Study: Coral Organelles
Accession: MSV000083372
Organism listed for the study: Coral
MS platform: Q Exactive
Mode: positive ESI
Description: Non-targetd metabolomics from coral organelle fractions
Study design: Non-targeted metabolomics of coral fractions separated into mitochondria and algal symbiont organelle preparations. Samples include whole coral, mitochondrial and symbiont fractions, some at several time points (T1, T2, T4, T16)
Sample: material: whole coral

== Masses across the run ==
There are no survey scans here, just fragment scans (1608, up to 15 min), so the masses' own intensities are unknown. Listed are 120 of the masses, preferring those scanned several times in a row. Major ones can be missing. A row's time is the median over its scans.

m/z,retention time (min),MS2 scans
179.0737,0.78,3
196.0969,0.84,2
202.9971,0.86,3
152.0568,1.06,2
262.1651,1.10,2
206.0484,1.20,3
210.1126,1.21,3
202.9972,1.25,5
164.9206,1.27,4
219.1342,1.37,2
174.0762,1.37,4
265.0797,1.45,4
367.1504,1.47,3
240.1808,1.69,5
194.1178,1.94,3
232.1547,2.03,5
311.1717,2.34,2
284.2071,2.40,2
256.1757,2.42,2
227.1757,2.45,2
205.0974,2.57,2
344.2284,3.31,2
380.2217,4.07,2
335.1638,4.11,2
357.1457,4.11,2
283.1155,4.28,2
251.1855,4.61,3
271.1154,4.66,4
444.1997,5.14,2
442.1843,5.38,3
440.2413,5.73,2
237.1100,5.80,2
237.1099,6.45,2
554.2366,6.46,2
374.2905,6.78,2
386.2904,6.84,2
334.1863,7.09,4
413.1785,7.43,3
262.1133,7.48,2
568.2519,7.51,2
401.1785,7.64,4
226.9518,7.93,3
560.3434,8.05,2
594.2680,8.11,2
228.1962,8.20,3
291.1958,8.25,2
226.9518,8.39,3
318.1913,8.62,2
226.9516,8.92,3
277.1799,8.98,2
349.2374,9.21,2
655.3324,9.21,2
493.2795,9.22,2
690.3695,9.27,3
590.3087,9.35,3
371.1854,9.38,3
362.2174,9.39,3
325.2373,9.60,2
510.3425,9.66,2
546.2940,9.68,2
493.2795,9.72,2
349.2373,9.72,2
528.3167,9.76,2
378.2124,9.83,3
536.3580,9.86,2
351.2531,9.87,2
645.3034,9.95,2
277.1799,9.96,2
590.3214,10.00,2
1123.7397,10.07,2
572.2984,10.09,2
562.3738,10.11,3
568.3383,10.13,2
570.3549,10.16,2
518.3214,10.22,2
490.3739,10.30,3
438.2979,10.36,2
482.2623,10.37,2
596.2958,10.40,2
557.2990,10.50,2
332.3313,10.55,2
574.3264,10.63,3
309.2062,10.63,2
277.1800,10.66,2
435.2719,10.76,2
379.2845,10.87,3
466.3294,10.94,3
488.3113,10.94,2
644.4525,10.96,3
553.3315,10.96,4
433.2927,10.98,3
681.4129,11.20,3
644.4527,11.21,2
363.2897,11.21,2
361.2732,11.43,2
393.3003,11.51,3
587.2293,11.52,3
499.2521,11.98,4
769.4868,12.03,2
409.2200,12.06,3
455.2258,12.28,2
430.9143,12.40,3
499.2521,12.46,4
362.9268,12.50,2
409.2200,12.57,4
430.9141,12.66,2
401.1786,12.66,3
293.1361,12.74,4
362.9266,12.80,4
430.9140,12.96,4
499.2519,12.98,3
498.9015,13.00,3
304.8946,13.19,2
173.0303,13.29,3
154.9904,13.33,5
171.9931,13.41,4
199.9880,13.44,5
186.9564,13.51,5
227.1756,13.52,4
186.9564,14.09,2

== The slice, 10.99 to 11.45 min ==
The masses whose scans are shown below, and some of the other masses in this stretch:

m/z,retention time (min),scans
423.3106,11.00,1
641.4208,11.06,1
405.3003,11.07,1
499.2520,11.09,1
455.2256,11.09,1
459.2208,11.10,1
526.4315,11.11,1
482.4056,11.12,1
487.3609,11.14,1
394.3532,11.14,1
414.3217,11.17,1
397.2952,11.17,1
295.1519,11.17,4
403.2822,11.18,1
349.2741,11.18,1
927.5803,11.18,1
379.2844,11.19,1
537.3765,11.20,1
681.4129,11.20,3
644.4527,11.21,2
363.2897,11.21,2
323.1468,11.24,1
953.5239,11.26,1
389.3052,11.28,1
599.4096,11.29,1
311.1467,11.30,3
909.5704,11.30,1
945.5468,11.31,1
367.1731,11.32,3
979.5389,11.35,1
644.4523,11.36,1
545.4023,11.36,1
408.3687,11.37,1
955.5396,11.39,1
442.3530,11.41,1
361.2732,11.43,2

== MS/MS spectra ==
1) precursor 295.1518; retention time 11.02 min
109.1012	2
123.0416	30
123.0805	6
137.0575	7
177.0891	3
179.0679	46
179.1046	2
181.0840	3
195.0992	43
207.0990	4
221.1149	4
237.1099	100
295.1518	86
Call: Likely formula C14H24O5 ([M+Na]+, ion C14H24NaO5+).
Fragment ions: m/z 295.1518 C14H24NaO5+ (precursor); m/z 237.1099 C11H18NaO4+ loss of C3H6O; m/z 207.0990 C10H16NaO3+ loss of C4H8O2; m/z 195.0992 C9H16NaO3+ loss of C5H8O2; m/z 179.0679 C8H12NaO3+ loss of C6H12O2; m/z 137.0575 C6H10NaO2+ loss of C8H14O3; m/z 123.0805 C8H11O+ loss of C6H13NaO4; m/z 123.0416 C5H8NaO2+ loss of C9H16O3

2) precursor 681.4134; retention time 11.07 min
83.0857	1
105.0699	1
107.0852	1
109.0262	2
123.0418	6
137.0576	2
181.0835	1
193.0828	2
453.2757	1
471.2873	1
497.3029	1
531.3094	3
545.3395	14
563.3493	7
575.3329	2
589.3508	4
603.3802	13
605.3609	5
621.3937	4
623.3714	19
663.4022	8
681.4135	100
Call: [M+Na]+ of C42H58O6; a weak lead is Fucoxanthin, CC(=O)OC1CC(C)(C)C(=C=CC(C)=CC=CC(C)=CC=CC=C(C)C=CC=C(C)C(=O)CC23OC2(C)CC(O)CC3(C)C)C(C)(O)C1 or something close to it. Likely class: Prenol lipids.
Fragment ions: m/z 681.4135 C42H58NaO6+ (precursor); m/z 663.4022 C42H56NaO5+ loss of H2O; m/z 603.3802 C40H52NaO3+ loss of C2H6O3; m/z 575.3329 C34H48NaO6+ loss of C8H10; m/z 563.3493 C37H48NaO3+ loss of C5H10O3; m/z 497.3029 C32H42NaO3+ loss of C10H16O3; m/z 471.2873 C30H40NaO3+; m/z 453.2757 C30H38NaO2+; m/z 193.0828 C9H14NaO3+; m/z 181.0835 C8H14NaO3+; m/z 137.0576 C6H10NaO2+; m/z 123.0418 C5H8NaO2+; m/z 109.0262 C4H6NaO2+; m/z 107.0852 C8H11+; m/z 105.0699 C8H9+; m/z 83.0857 C6H11+
Candidates for C42H58O6 [M+Na]+, with the chance of each: Fucoxanthin, CC(=O)OC1CC(C)(C)C(=C=CC(C)=CC=CC(C)=CC=CC=C(C)C=CC=C(C)C(=O)CC23OC2(C)CC(O)CC3(C)C)C(C)(O)C1: 22%; CC(=O)OC1CC(C)(C)C(=CCC(C)=CC=CC(C)=CC=CC=C(C)C=CC=C(C)C(=O)CC23OC2(C)CC(O)C2CC23C)C(C)(O)C1: 7%; CC(=O)OC1CC(O)C(=C=C(C)C(C)=CC=CC(C)=CC=CC=C(C)C=CC=C(C)C(=O)CC23OC2(C)CC(O)CC3(C)C)C(C)(C)C1: 7%; CC(=O)OC1CC(C)(C)C(=CCC(C)=CC=CC(C)=CCCC=C(C)C=CC=C(C)C(=O)CC23OC2(C)CC(O)C2CC23C)C2(O)CC12: 5%; something else: 59%

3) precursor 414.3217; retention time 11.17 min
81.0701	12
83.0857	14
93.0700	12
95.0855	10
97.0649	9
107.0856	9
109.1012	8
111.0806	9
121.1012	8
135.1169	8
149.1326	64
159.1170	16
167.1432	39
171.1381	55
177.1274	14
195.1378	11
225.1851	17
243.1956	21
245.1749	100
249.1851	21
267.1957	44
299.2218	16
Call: Best ion formula, uncertain: C23H44NO5+.
Fragment ions: m/z 299.2218 C17H31O4+ loss of C6H13NO; m/z 267.1957 C16H27O3+ loss of C7H17NO2; m/z 245.1749 C13H25O4+ loss of C10H19NO; m/z 243.1956 C14H27O3+ loss of C9H17NO2; m/z 225.1851 C14H25O2+ loss of C9H19NO3; m/z 195.1378 C12H19O2+; m/z 177.1274 C12H17O+; m/z 171.1381 C10H19O2+; m/z 167.1432 C11H19O+; m/z 159.1170 C12H15+; m/z 149.1326 C11H17+; m/z 135.1169 C10H15+; m/z 121.1012 C9H13+; m/z 111.0806 C7H11O+; m/z 109.1012 C8H13+; m/z 107.0856 C8H11+; m/z 97.0649 C6H9O+; m/z 95.0855 C7H11+; m/z 93.0700 C7H9+; m/z 83.0857 C6H11+; m/z 81.0701 C6H9+

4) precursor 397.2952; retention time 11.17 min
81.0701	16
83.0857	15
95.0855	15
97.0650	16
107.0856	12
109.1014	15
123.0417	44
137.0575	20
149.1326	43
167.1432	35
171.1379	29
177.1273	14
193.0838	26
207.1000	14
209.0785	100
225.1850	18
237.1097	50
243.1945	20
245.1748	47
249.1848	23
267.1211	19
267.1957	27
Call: Best ion formula, uncertain: C23H41O5+. Another ion of the same compound would help confirm this.
Fragment ions: m/z 267.1957 C16H27O3+ loss of C7H14O2; m/z 249.1848 C16H25O2+ loss of C7H16O3; m/z 245.1748 C13H25O4+ loss of C10H16O; m/z 225.1850 C14H25O2+ loss of C9H16O3; m/z 177.1273 C12H17O+; m/z 171.1379 C10H19O2+; m/z 167.1432 C11H19O+; m/z 149.1326 C11H17+; m/z 109.1014 C8H13+; m/z 107.0856 C8H11+; m/z 97.0650 C6H9O+; m/z 95.0855 C7H11+; m/z 83.0857 C6H11+; m/z 81.0701 C6H9+

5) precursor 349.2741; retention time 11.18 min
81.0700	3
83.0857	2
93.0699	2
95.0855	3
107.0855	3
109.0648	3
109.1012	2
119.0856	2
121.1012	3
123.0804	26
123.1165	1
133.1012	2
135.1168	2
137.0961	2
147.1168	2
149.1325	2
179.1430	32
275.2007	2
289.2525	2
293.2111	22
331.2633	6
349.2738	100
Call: Likely formula C22H36O3 ([M+H]+, ion C22H37O3+).
Fragment ions: m/z 349.2738 C22H37O3+ (precursor); m/z 331.2633 C22H35O2+ loss of H2O; m/z 293.2111 C18H29O3+ loss of C4H8; m/z 289.2525 C20H33O+ loss of C2H4O2; m/z 275.2007 C18H27O2+ loss of C4H10O; m/z 179.1430 C12H19O+ loss of C10H18O2; m/z 149.1325 C11H17+; m/z 147.1168 C11H15+; m/z 137.0961 C9H13O+; m/z 135.1168 C10H15+; m/z 133.1012 C10H13+; m/z 123.1165 C9H15+; m/z 123.0804 C8H11O+; m/z 121.1012 C9H13+; m/z 119.0856 C9H11+; m/z 109.1012 C8H13+; m/z 109.0648 C7H9O+; m/z 107.0855 C8H11+; m/z 95.0855 C7H11+; m/z 93.0699 C7H9+; m/z 83.0857 C6H11+; m/z 81.0700 C6H9+
Candidates for C22H36O3 [M+H]+, with the chance of each: 12,15-Epoxy-13,14-dimethyleicosa-10,12,14-trienoic acid, CCCCCc1oc(C=CCCCCCCCCC(=O)O)c(C)c1C: 25%; something else: 75%

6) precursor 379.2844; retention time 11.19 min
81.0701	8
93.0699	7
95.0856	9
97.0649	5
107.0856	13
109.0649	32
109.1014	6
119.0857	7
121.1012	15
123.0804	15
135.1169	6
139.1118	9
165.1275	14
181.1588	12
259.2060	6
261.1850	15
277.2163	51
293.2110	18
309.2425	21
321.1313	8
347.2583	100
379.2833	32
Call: Likely formula C23H38O4 ([M+H]+, ion C23H39O4+).
Fragment ions: m/z 379.2833 C23H39O4+ (precursor); m/z 347.2583 C22H35O3+ loss of CH4O; m/z 309.2425 C19H33O3+ loss of C4H6O; m/z 293.2110 C18H29O3+ loss of C5H10O; m/z 277.2163 C18H29O2+ loss of C5H10O2; m/z 261.1850 C17H25O2+ loss of C6H14O2; m/z 259.2060 C18H27O+ loss of C5H12O3; m/z 181.1588 C12H21O+ loss of C11H18O3; m/z 165.1275 C11H17O+; m/z 139.1118 C9H15O+; m/z 135.1169 C10H15+; m/z 123.0804 C8H11O+; m/z 121.1012 C9H13+; m/z 119.0857 C9H11+; m/z 109.1014 C8H13+; m/z 109.0649 C7H9O+; m/z 107.0856 C8H11+; m/z 97.0649 C6H9O+; m/z 95.0856 C7H11+; m/z 93.0699 C7H9+; m/z 81.0701 C6H9+

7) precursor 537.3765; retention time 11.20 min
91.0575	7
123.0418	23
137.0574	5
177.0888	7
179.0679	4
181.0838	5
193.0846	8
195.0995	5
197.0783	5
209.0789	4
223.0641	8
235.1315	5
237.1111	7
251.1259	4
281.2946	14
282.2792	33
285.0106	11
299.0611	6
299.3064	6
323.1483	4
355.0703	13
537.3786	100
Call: No formula scored well. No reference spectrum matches.

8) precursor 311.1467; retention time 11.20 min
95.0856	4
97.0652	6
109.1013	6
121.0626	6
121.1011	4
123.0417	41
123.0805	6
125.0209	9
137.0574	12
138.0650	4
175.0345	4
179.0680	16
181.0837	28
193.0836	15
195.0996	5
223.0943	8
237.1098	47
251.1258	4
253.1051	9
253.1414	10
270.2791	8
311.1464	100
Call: Likely formula C14H24O6 ([M+Na]+, ion C14H24NaO6+).
Fragment ions: m/z 311.1464 C14H24NaO6+ (precursor); m/z 253.1414 C12H22NaO4+ loss of C2H2O2; m/z 253.1051 C11H18NaO5+ loss of C3H6O; m/z 251.1258 C12H20NaO4+ loss of C2H4O2; m/z 237.1098 C11H18NaO4+ loss of C3H6O2; m/z 223.0943 C10H16NaO4+ loss of C4H8O2; m/z 195.0996 C9H16NaO3+ loss of C5H8O3; m/z 193.0836 C9H14NaO3+ loss of C5H10O3; m/z 181.0837 C8H14NaO3+ loss of C6H10O3; m/z 179.0680 C8H12NaO3+ loss of C6H12O3; m/z 137.0574 C6H10NaO2+ loss of C8H14O4; m/z 125.0209 C4H6NaO3+ loss of C10H18O3; m/z 123.0805 C8H11O+ loss of C6H13NaO5; m/z 123.0417 C5H8NaO2+ loss of C9H16O4; m/z 121.1011 C9H13+ loss of C5H11NaO6; m/z 121.0626 C6H10NaO+ loss of C8H14O5; m/z 109.1013 C8H13+; m/z 97.0652 C6H9O+; m/z 95.0856 C7H11+

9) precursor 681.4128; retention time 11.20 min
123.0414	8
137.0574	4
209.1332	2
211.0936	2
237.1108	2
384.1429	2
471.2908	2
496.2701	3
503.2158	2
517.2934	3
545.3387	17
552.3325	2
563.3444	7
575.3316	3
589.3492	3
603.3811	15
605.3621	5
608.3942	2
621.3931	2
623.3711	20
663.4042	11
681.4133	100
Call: [M+Na]+ of C42H58O6; a weak lead is Fucoxanthin, CC(=O)OC1CC(C)(C)C(=C=CC(C)=CC=CC(C)=CC=CC=C(C)C=CC=C(C)C(=O)CC23OC2(C)CC(O)CC3(C)C)C(C)(O)C1 or something close to it. Likely class: Prenol lipids.
Fragment ions: m/z 681.4133 C42H58NaO6+ (precursor); m/z 663.4042 C42H56NaO5+ loss of H2O; m/z 603.3811 C40H52NaO3+ loss of C2H6O3; m/z 589.3492 C35H50NaO6+ loss of C7H8; m/z 545.3387 C37H46NaO2+ loss of C5H12O4; m/z 471.2908 C32H39O3+; m/z 237.1108 C11H18NaO4+; m/z 211.0936 C9H16NaO4+; m/z 209.1332 C16H17+; m/z 137.0574 C6H10NaO2+; m/z 123.0414 C5H8NaO2+
Candidates for C42H58O6 [M+Na]+, with the chance of each: Fucoxanthin, CC(=O)OC1CC(C)(C)C(=C=CC(C)=CC=CC(C)=CC=CC=C(C)C=CC=C(C)C(=O)CC23OC2(C)CC(O)CC3(C)C)C(C)(O)C1: 22%; CC(=O)OC1CC(C)(C)C(=CCC(C)=CC=CC(C)=CC=CC=C(C)C=CC=C(C)C(=O)CC23OC2(C)CC(O)C2CC23C)C(C)(O)C1: 7%; CC(=O)OC1CC(O)C(=C=C(C)C(C)=CC=CC(C)=CC=CC=C(C)C=CC=C(C)C(=O)CC23OC2(C)CC(O)CC3(C)C)C(C)(C)C1: 7%; CC(=O)OC1CC(C)(C)C(=CCC(C)=CC=CC(C)=CCCC=C(C)C=CC=C(C)C(=O)CC23OC2(C)CC(O)C2CC23C)C2(O)CC12: 5%; something else: 59%

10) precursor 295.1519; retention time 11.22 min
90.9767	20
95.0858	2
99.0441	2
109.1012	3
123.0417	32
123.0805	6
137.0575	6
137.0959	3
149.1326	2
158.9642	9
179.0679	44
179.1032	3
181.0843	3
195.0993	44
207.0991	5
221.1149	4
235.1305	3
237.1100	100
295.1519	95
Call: Best ion formula, uncertain: C14H24NaO5+.
Fragment ions: m/z 295.1519 C14H24NaO5+ (precursor); m/z 237.1100 C11H18NaO4+ loss of C3H6O; m/z 207.0991 C10H16NaO3+ loss of C4H8O2; m/z 195.0993 C9H16NaO3+ loss of C5H8O2; m/z 179.0679 C8H12NaO3+ loss of C6H12O2; m/z 137.0575 C6H10NaO2+ loss of C8H14O3; m/z 123.0805 C8H11O+ loss of C6H13NaO4; m/z 123.0417 C5H8NaO2+ loss of C9H16O3

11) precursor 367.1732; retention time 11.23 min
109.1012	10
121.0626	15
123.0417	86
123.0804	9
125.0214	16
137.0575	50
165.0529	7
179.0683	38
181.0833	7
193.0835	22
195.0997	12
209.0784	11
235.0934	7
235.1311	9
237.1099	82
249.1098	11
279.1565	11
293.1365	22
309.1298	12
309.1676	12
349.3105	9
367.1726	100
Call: Likely formula C17H28O7 ([M+Na]+, ion C17H28NaO7+).
Fragment ions: m/z 367.1726 C17H28NaO7+ (precursor); m/z 309.1676 C15H26NaO5+ loss of C2H2O2; m/z 293.1365 C14H22NaO5+ loss of C3H6O2; m/z 279.1565 C14H24NaO4+ loss of C3H4O3; m/z 249.1098 C12H18NaO4+ loss of C5H10O3; m/z 237.1099 C11H18NaO4+ loss of C6H10O3; m/z 235.1311 C12H20NaO3+ loss of C5H8O4; m/z 235.0934 C11H16NaO4+ loss of C6H12O3; m/z 209.0784 C9H14NaO4+ loss of C8H14O3; m/z 195.0997 C9H16NaO3+ loss of C8H12O4; m/z 193.0835 C9H14NaO3+ loss of C8H14O4; m/z 181.0833 C8H14NaO3+ loss of C9H14O4; m/z 179.0683 C8H12NaO3+ loss of C9H16O4; m/z 165.0529 C7H10NaO3+; m/z 137.0575 C6H10NaO2+; m/z 125.0214 C4H6NaO3+; m/z 123.0804 C8H11O+; m/z 123.0417 C5H8NaO2+; m/z 121.0626 C6H10NaO+; m/z 109.1012 C8H13+

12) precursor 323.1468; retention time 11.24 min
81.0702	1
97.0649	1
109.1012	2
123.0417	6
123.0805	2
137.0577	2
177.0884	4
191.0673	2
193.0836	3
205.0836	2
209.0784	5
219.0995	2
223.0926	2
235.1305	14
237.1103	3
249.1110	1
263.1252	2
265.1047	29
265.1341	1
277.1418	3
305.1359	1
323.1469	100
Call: Likely formula C15H24O6 ([M+Na]+, ion C15H24NaO6+).
Fragment ions: m/z 323.1469 C15H24NaO6+ (precursor); m/z 305.1359 C15H22NaO5+ loss of H2O; m/z 277.1418 C14H22NaO4+ loss of CH2O2; m/z 265.1047 C12H18NaO5+ loss of C3H6O; m/z 263.1252 C13H20NaO4+ loss of C2H4O2; m/z 237.1103 C11H18NaO4+ loss of C4H6O2; m/z 235.1305 C12H20NaO3+ loss of C3H4O3; m/z 219.0995 C11H16NaO3+ loss of C4H8O3; m/z 209.0784 C9H14NaO4+ loss of C6H10O2; m/z 205.0836 C10H14NaO3+ loss of C5H10O3; m/z 193.0836 C9H14NaO3+ loss of C6H10O3; m/z 191.0673 C9H12NaO3+ loss of C6H12O3; m/z 177.0884 C9H14NaO2+ loss of C6H10O4; m/z 137.0577 C6H10NaO2+ loss of C9H14O4; m/z 123.0805 C8H11O+; m/z 123.0417 C5H8NaO2+; m/z 109.1012 C8H13+; m/z 97.0649 C6H9O+; m/z 81.0702 C6H9+

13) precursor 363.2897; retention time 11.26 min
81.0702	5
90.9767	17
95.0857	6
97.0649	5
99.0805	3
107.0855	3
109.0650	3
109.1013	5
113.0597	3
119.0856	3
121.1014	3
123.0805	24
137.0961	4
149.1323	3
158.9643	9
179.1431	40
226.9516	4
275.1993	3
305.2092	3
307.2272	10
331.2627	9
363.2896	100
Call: [M+H]+ of C23H38O3; a weak lead is methyl 11-(3,4-dimethyl-5-pentylfuran-2-yl)undec-10-enoate, CCCCCc1oc(C=CCCCCCCCCC(=O)OC)c(C)c1C or something close to it.
Fragment ions: m/z 363.2896 C23H39O3+ (precursor); m/z 331.2627 C22H35O2+ loss of CH4O; m/z 307.2272 C19H31O3+ loss of C4H8; m/z 179.1431 C12H19O+ loss of C11H20O2; m/z 149.1323 C11H17+; m/z 137.0961 C9H13O+; m/z 123.0805 C8H11O+; m/z 121.1014 C9H13+; m/z 119.0856 C9H11+; m/z 113.0597 C6H9O2+; m/z 109.1013 C8H13+; m/z 109.0650 C7H9O+; m/z 107.0855 C8H11+; m/z 99.0805 C6H11O+; m/z 97.0649 C6H9O+; m/z 95.0857 C7H11+; m/z 81.0702 C6H9+
Candidates for C23H38O3 [M+H]+, with the chance of each: methyl 11-(3,4-dimethyl-5-pentylfuran-2-yl)undec-10-enoate, CCCCCc1oc(C=CCCCCCCCCC(=O)OC)c(C)c1C: 40%; something else: 60%

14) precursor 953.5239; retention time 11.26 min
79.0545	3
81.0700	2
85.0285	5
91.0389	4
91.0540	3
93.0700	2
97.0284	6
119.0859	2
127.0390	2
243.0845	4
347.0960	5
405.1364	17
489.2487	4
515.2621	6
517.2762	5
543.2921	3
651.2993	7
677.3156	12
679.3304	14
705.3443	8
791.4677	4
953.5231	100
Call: Small ions: 127.0390 C6H7O3+, 119.0859 C9H11+, 97.0284 C5H5O2+, 93.0700 C7H9+, 91.0540 C7H7+, 91.0389 C3H7O3+, 85.0285 C4H5O2+, 81.0700 C6H9+, 79.0545 C6H7+. Often a marker: 91.0540 (benzyl or tropylium); isomers are possible. No formula scored well. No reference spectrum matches.

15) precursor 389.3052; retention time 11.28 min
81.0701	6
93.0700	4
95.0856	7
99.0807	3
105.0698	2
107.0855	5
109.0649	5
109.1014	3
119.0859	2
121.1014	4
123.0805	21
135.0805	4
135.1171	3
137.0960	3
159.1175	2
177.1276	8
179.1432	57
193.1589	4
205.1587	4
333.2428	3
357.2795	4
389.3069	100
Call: Composition C25H41O3+; not identified further.
Fragment ions: m/z 389.3069 C25H41O3+ (precursor); m/z 357.2795 C24H37O2+ loss of CH4O; m/z 333.2428 C21H33O3+ loss of C4H8; m/z 205.1587 C14H21O+ loss of C11H20O2; m/z 193.1589 C13H21O+ loss of C12H20O2; m/z 179.1432 C12H19O+; m/z 177.1276 C12H17O+; m/z 159.1175 C12H15+; m/z 137.0960 C9H13O+; m/z 135.1171 C10H15+; m/z 135.0805 C9H11O+; m/z 123.0805 C8H11O+; m/z 121.1014 C9H13+; m/z 119.0859 C9H11+; m/z 109.1014 C8H13+; m/z 109.0649 C7H9O+; m/z 107.0855 C8H11+; m/z 105.0698 C8H9+; m/z 99.0807 C6H11O+; m/z 95.0856 C7H11+; m/z 93.0700 C7H9+; m/z 81.0701 C6H9+

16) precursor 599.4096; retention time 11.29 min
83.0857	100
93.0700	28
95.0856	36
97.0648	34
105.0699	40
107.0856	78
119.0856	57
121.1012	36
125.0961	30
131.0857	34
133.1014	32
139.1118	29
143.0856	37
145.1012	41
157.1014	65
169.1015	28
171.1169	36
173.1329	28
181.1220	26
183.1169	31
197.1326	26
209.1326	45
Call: Composition C40H55O4+; not identified further. Likely class: Prenol lipids.
Fragment ions: m/z 209.1326 C16H17+; m/z 197.1326 C15H17+; m/z 183.1169 C14H15+; m/z 181.1220 C11H17O2+; m/z 173.1329 C13H17+; m/z 171.1169 C13H15+; m/z 169.1015 C13H13+; m/z 157.1014 C12H13+; m/z 145.1012 C11H13+; m/z 143.0856 C11H11+; m/z 139.1118 C9H15O+; m/z 133.1014 C10H13+; m/z 131.0857 C10H11+; m/z 125.0961 C8H13O+; m/z 121.1012 C9H13+; m/z 119.0856 C9H11+; m/z 107.0856 C8H11+; m/z 105.0699 C8H9+; m/z 97.0648 C6H9O+; m/z 95.0856 C7H11+; m/z 93.0700 C7H9+; m/z 83.0857 C6H11+

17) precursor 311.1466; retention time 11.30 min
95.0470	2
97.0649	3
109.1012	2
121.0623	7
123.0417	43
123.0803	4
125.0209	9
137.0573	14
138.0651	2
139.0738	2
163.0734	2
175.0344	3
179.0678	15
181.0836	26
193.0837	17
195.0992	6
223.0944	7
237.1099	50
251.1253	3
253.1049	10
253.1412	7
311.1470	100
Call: Likely formula C14H24O6 ([M+Na]+, ion C14H24NaO6+).
Fragment ions: m/z 311.1470 C14H24NaO6+ (precursor); m/z 253.1412 C12H22NaO4+ loss of C2H2O2; m/z 253.1049 C11H18NaO5+ loss of C3H6O; m/z 251.1253 C12H20NaO4+ loss of C2H4O2; m/z 237.1099 C11H18NaO4+ loss of C3H6O2; m/z 223.0944 C10H16NaO4+ loss of C4H8O2; m/z 195.0992 C9H16NaO3+ loss of C5H8O3; m/z 193.0837 C9H14NaO3+ loss of C5H10O3; m/z 181.0836 C8H14NaO3+ loss of C6H10O3; m/z 179.0678 C8H12NaO3+ loss of C6H12O3; m/z 163.0734 C8H12NaO2+ loss of C6H12O4; m/z 139.0738 C6H12NaO2+ loss of C8H12O4; m/z 137.0573 C6H10NaO2+ loss of C8H14O4; m/z 125.0209 C4H6NaO3+ loss of C10H18O3; m/z 123.0803 C8H11O+ loss of C6H13NaO5; m/z 123.0417 C5H8NaO2+ loss of C9H16O4; m/z 121.0623 C6H10NaO+ loss of C8H14O5; m/z 109.1012 C8H13+; m/z 97.0649 C6H9O+; m/z 95.0470 C4H8NaO+

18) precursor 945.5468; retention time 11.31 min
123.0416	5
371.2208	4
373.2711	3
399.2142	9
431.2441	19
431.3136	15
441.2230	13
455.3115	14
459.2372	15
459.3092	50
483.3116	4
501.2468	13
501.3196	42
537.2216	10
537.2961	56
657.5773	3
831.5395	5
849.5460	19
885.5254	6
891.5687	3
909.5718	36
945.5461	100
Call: Neutral losses: HCl to 909.5718, C2H4O2 to 885.5254. No formula scored well. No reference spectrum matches.

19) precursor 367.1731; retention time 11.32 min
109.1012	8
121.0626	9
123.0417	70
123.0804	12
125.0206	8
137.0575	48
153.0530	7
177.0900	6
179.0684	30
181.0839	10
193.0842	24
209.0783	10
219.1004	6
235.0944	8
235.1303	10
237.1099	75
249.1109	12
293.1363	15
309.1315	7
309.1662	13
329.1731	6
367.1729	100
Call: Likely formula C17H28O7 ([M+Na]+, ion C17H28NaO7+).
Fragment ions: m/z 367.1729 C17H28NaO7+ (precursor); m/z 309.1662 C15H26NaO5+ loss of C2H2O2; m/z 309.1315 C14H22NaO6+ loss of C3H6O; m/z 293.1363 C14H22NaO5+ loss of C3H6O2; m/z 237.1099 C11H18NaO4+ loss of C6H10O3; m/z 235.1303 C12H20NaO3+ loss of C5H8O4; m/z 235.0944 C11H16NaO4+ loss of C6H12O3; m/z 209.0783 C9H14NaO4+ loss of C8H14O3; m/z 193.0842 C9H14NaO3+ loss of C8H14O4; m/z 181.0839 C8H14NaO3+ loss of C9H14O4; m/z 179.0684 C8H12NaO3+ loss of C9H16O4; m/z 153.0530 C6H10NaO3+; m/z 137.0575 C6H10NaO2+; m/z 125.0206 C4H6NaO3+; m/z 123.0804 C8H11O+; m/z 123.0417 C5H8NaO2+; m/z 121.0626 C6H10NaO+; m/z 109.1012 C8H13+

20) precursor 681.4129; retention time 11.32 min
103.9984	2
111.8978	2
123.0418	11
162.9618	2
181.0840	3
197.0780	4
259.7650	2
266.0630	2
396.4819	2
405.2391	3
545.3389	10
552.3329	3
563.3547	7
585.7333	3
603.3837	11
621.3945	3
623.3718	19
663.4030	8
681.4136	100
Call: Best ion formula, uncertain: C42H58NaO6+.
Fragment ions: m/z 681.4136 C42H58NaO6+ (precursor); m/z 663.4030 C42H56NaO5+ loss of H2O; m/z 621.3945 C42H53O4+; m/z 603.3837 C42H51O3+; m/z 545.3389 C37H46NaO2+ loss of C5H12O4; m/z 405.2391 C25H34NaO3+; m/z 197.0780 C8H14NaO4+; m/z 181.0840 C8H14NaO3+; m/z 123.0418 C5H8NaO2+

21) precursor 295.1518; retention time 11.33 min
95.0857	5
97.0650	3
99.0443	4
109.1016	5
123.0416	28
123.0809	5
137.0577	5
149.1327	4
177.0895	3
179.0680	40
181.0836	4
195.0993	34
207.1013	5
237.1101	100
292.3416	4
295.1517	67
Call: Likely formula C14H24O5 ([M+Na]+, ion C14H24NaO5+).
Fragment ions: m/z 295.1517 C14H24NaO5+ (precursor); m/z 237.1101 C11H18NaO4+ loss of C3H6O; m/z 207.1013 C12H15O3+; m/z 195.0993 C9H16NaO3+ loss of C5H8O2; m/z 181.0836 C8H14NaO3+ loss of C6H10O2; m/z 179.0680 C8H12NaO3+ loss of C6H12O2; m/z 137.0577 C6H10NaO2+ loss of C8H14O3; m/z 123.0809 C8H11O+ loss of C6H13NaO4; m/z 123.0416 C5H8NaO2+ loss of C9H16O3; m/z 109.1016 C8H13+ loss of C6H11NaO5; m/z 95.0857 C7H11+
Candidates for C14H24O5 [M+Na]+, with the chance of each: CC(CC1COC(C)(C)O1)C1OC(C)(C)OC1C=O: 5%; CC=CC1OC(C)(C)OC1C(O)C1COC(C)(C)O1: 5%; something else: 90%

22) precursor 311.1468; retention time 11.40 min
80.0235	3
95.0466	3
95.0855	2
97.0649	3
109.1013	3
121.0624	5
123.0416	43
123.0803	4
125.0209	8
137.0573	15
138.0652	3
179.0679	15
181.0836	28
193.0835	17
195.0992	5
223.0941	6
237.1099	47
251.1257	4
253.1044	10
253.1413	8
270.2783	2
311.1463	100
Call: Likely formula C14H24O6 ([M+Na]+, ion C14H24NaO6+).
Fragment ions: m/z 311.1463 C14H24NaO6+ (precursor); m/z 253.1413 C12H22NaO4+ loss of C2H2O2; m/z 253.1044 C11H18NaO5+ loss of C3H6O; m/z 251.1257 C12H20NaO4+ loss of C2H4O2; m/z 237.1099 C11H18NaO4+ loss of C3H6O2; m/z 223.0941 C10H16NaO4+ loss of C4H8O2; m/z 195.0992 C9H16NaO3+ loss of C5H8O3; m/z 193.0835 C9H14NaO3+ loss of C5H10O3; m/z 181.0836 C8H14NaO3+ loss of C6H10O3; m/z 179.0679 C8H12NaO3+ loss of C6H12O3; m/z 137.0573 C6H10NaO2+ loss of C8H14O4; m/z 125.0209 C4H6NaO3+ loss of C10H18O3; m/z 123.0803 C8H11O+ loss of C6H13NaO5; m/z 123.0416 C5H8NaO2+ loss of C9H16O4; m/z 121.0624 C6H10NaO+ loss of C8H14O5; m/z 109.1013 C8H13+; m/z 97.0649 C6H9O+; m/z 95.0855 C7H11+; m/z 95.0466 C4H8NaO+

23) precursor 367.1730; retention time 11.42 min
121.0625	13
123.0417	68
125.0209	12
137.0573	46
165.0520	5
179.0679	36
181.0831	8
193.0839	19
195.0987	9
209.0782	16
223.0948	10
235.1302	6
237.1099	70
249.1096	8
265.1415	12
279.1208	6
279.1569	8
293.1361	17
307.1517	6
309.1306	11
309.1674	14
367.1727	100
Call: Likely formula C17H28O7 ([M+Na]+, ion C17H28NaO7+).
Fragment ions: m/z 367.1727 C17H28NaO7+ (precursor); m/z 309.1674 C15H26NaO5+ loss of C2H2O2; m/z 309.1306 C14H22NaO6+ loss of C3H6O; m/z 307.1517 C15H24NaO5+ loss of C2H4O2; m/z 293.1361 C14H22NaO5+ loss of C3H6O2; m/z 279.1569 C14H24NaO4+ loss of C3H4O3; m/z 279.1208 C13H20NaO5+ loss of C4H8O2; m/z 265.1415 C13H22NaO4+ loss of C4H6O3; m/z 249.1096 C12H18NaO4+ loss of C5H10O3; m/z 237.1099 C11H18NaO4+ loss of C6H10O3; m/z 235.1302 C12H20NaO3+ loss of C5H8O4; m/z 223.0948 C10H16NaO4+ loss of C7H12O3; m/z 209.0782 C9H14NaO4+ loss of C8H14O3; m/z 195.0987 C9H16NaO3+ loss of C8H12O4; m/z 193.0839 C9H14NaO3+ loss of C8H14O4; m/z 181.0831 C8H14NaO3+ loss of C9H14O4; m/z 179.0679 C8H12NaO3+ loss of C9H16O4; m/z 165.0520 C7H10NaO3+; m/z 137.0573 C6H10NaO2+; m/z 125.0209 C4H6NaO3+; m/z 123.0417 C5H8NaO2+; m/z 121.0625 C6H10NaO+

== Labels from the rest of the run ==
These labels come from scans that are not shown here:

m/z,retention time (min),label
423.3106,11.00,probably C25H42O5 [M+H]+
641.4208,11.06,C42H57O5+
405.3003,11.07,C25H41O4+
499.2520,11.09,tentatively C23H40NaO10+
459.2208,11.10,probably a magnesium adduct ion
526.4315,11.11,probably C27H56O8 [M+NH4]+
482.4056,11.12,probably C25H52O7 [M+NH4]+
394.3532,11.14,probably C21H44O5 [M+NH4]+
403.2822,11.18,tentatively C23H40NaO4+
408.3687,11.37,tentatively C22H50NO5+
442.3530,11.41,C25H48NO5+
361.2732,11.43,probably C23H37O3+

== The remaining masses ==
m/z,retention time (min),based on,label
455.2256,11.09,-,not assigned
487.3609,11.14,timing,probably [M+Na]+ of the molecule that gives 482.4056 (C25H52O7)
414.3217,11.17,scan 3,tentatively C23H44NO5+
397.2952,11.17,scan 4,tentatively C23H41O5+
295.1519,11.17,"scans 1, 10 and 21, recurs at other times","probably C14H24O5 [M+Na]+ (perhaps background, or a peak's tail)"
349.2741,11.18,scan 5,probably C22H36O3 [M+H]+
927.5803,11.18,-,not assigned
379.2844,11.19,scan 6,probably C23H38O4 [M+H]+
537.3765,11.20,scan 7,not assigned
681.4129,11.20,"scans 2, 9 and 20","tentatively Fucoxanthin or an isomer, C42H58O6 [M+Na]+"
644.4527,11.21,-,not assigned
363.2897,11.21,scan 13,"tentatively methyl 11-(3,4-dimethyl-5-pentylfuran-2-yl)undec-10-enoate or an isomer, C23H38O3 [M+H]+"
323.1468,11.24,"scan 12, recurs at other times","probably C15H24O6 [M+Na]+ (perhaps background, or a peak's tail)"
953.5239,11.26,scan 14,not assigned
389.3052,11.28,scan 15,C25H41O3+
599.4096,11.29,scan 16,C40H55O4+
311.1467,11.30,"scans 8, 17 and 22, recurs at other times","probably C14H24O6 [M+Na]+ (perhaps background, or a peak's tail)"
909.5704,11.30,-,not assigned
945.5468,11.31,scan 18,not assigned
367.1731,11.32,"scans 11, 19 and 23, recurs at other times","probably C17H28O7 [M+Na]+ (perhaps background, or a peak's tail)"
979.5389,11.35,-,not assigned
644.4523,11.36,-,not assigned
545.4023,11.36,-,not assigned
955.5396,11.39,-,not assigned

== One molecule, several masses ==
- At 11.12 min, 2 masses probably come from one molecule, C25H52O7: 482.4056 [M+NH4]+ and 487.3609 [M+Na]+.